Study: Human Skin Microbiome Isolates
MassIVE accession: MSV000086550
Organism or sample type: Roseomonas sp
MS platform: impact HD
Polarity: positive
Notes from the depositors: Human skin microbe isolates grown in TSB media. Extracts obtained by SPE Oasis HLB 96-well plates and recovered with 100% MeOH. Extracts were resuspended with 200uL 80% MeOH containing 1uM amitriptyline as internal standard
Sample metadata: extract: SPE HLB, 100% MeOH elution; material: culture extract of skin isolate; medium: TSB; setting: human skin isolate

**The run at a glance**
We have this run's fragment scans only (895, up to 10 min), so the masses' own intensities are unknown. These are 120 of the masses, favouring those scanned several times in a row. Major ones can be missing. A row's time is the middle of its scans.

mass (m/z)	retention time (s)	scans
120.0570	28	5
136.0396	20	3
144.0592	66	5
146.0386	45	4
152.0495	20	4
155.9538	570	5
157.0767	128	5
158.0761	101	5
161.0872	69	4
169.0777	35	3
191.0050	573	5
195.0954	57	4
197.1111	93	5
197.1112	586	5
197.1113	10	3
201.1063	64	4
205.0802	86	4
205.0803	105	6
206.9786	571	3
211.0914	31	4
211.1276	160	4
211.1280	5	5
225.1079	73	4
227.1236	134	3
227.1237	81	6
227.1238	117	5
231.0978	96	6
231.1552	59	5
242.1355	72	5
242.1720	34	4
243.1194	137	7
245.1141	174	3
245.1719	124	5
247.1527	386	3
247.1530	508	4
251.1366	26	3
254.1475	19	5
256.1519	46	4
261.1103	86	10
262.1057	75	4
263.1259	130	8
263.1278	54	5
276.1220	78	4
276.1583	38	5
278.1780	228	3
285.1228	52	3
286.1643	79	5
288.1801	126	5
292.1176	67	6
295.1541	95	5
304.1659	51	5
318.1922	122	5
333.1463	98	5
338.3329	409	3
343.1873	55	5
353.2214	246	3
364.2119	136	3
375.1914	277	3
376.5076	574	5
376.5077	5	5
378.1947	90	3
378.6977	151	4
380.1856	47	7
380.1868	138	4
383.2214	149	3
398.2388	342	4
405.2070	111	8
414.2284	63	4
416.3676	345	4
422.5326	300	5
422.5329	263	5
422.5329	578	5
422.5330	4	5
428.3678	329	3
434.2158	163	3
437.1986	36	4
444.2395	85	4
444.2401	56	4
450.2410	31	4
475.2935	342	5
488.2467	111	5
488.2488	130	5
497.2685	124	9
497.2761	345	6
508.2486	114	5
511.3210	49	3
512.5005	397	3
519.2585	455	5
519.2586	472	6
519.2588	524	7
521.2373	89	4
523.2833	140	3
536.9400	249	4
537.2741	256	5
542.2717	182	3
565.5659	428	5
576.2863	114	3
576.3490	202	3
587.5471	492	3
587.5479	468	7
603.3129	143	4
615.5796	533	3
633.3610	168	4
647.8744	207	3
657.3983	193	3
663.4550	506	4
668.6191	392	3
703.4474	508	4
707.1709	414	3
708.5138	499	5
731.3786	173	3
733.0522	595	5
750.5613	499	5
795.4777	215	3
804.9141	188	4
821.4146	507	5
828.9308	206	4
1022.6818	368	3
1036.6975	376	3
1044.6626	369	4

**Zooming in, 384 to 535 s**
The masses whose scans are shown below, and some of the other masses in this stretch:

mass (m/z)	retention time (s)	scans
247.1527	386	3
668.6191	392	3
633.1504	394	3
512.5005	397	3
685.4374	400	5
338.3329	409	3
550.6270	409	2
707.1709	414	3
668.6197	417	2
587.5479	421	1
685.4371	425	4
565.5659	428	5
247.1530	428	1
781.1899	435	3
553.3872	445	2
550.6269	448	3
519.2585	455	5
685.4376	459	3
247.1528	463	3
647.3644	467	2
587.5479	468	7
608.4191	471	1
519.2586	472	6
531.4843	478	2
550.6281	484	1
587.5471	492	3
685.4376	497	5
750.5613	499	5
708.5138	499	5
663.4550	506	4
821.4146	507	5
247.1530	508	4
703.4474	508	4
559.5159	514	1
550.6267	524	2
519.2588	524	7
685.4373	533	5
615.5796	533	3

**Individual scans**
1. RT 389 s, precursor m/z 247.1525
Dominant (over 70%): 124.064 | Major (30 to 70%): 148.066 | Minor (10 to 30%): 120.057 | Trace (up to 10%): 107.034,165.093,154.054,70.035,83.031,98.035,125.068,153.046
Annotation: By mass alone: 107.034 C3H7O4+, 98.035 C3H4N3O+.

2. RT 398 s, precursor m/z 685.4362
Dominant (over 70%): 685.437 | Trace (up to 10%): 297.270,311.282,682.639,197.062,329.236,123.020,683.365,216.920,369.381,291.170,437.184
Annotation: Ion formula probably C42H63NaO4P+. This scan alone may not settle the call.

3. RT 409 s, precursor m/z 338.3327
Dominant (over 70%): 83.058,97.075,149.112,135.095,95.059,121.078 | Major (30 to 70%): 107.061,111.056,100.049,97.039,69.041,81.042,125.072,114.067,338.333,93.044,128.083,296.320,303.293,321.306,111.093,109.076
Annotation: Losses from the precursor: NH3 to 321.306. By mass alone: 111.056 C5H7N2O+, 109.076 C6H9N2+, 107.061 C6H7N2+.

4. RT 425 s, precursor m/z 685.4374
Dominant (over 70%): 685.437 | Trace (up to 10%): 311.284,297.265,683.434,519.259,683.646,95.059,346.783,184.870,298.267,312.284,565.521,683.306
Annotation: Ion formula probably C37H67O7P2+. This scan alone may not settle the call.

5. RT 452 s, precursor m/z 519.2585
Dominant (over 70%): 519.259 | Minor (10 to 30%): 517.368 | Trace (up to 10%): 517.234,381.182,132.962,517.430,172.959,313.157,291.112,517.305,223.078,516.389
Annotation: Ion formula probably C27H34F3N4O3+. This scan alone may not settle the call.

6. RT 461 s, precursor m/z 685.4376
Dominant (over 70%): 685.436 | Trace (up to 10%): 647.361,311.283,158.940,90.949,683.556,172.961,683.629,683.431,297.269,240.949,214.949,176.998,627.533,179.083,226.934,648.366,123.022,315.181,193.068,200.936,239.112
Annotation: The ion is C42H63NaO4P+. Another ion of the same compound would help confirm this.

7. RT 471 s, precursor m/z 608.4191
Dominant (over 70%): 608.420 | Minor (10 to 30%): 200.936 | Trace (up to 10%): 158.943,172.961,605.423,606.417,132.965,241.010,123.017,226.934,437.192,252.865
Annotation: Ion formula probably C31H64NO6P2+. This scan alone may not settle the call.

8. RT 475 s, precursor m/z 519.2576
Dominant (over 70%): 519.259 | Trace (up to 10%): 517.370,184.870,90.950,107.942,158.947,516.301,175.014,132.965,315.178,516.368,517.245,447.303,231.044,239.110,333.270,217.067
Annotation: Ion formula probably C27H34F3N4O3+. This scan alone may not settle the call.

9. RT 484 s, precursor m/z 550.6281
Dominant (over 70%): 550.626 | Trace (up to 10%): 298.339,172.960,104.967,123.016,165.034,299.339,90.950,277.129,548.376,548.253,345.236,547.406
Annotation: Reads as inorganic or metal-containing ion. This scan alone may not settle the call. Estimated probability 0.78.

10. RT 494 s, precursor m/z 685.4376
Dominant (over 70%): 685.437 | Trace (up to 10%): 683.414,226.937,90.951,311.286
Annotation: The ion is C42H63NaO4P+. Another ion of the same compound would help confirm this.

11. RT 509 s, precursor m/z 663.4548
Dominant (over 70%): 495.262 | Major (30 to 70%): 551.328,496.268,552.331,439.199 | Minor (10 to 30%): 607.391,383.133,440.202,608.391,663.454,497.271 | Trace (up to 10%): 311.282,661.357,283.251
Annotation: The ion is C42H64O4P+. This scan alone may not settle the call.

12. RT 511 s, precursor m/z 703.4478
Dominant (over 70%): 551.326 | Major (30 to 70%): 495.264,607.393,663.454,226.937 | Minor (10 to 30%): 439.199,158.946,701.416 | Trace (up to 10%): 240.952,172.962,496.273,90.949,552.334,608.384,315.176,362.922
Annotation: Ion formula probably C42H65NaO5P+. Estimated probability 0.87.
Fragment ions: 158.946 = C2HNaO5P+; 495.264 = C28H41NaO4P+; 551.326 = C32H49NaO4P+; 607.393 = C38H56O4P+ (C4H9NaO lost); 663.454 = C42H64O4P+ (HNaO lost)

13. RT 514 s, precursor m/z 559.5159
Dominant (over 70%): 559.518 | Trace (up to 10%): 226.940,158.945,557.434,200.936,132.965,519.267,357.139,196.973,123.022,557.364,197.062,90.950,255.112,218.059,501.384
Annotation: Reads as inorganic or metal-containing ion. This scan alone may not settle the call. Estimated probability 0.78.

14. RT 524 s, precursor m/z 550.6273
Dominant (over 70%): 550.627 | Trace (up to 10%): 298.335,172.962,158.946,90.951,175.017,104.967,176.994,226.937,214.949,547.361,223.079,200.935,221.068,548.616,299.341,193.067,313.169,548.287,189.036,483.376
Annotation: Reads as inorganic or metal-containing ion. This scan alone may not settle the call. Estimated probability 0.78.

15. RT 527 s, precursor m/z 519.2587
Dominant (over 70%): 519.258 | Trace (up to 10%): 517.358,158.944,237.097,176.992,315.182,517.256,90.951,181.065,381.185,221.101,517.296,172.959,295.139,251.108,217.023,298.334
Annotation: Ion formula probably C27H34F3N4O3+. This scan alone may not settle the call.

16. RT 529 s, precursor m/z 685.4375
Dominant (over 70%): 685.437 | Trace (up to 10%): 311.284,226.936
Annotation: [M+Na]+ of C42H63O4P, probably Tris(2,4-di-tert-butylphenyl)phosphate, CC(C)(C)c1ccc(OP(=O)(Oc2ccc(C(C)(C)C)cc2C(C)(C)C)Oc2ccc(C(C)(C)C)cc2C(C)(C)C)c(C(C)(C)C)c1. Estimated probability 0.74. Class: Organic phosphoric acids and derivatives. Another ion of the same compound would help confirm this.

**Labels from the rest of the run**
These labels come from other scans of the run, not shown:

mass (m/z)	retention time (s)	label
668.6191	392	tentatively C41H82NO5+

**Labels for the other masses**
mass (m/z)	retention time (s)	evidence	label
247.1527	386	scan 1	unknown
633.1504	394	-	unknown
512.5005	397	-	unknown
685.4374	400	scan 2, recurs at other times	tentatively C42H63NaO4P+ (perhaps background, or a peak's tail)
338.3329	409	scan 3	unknown
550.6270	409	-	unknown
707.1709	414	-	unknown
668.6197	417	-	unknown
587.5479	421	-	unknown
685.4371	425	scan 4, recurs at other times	tentatively C37H67O7P2+ (perhaps background, or a peak's tail)
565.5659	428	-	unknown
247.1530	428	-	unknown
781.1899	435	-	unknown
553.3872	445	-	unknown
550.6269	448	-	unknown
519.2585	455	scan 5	tentatively C27H34F3N4O3+
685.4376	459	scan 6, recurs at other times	probably C42H63NaO4P+ (perhaps background, or a peak's tail)
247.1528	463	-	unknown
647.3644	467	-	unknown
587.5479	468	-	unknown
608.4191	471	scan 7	tentatively C31H64NO6P2+
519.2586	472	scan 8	tentatively C27H34F3N4O3+
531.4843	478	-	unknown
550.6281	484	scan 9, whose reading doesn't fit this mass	unknown
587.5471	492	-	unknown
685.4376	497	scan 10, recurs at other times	probably C42H63NaO4P+ (perhaps background, or a peak's tail)
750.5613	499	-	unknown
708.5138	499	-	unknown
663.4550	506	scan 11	probably C42H64O4P+
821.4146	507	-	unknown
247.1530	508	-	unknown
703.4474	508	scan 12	tentatively C42H65NaO5P+
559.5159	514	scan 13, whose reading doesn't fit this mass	unknown
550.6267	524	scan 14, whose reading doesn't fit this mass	unknown
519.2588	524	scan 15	tentatively C27H34F3N4O3+
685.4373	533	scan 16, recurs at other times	likely Tris(2,4-di-tert-butylphenyl)phosphate, C42H63O4P [M+Na]+, usually a lab contaminant (perhaps background, or a peak's tail)
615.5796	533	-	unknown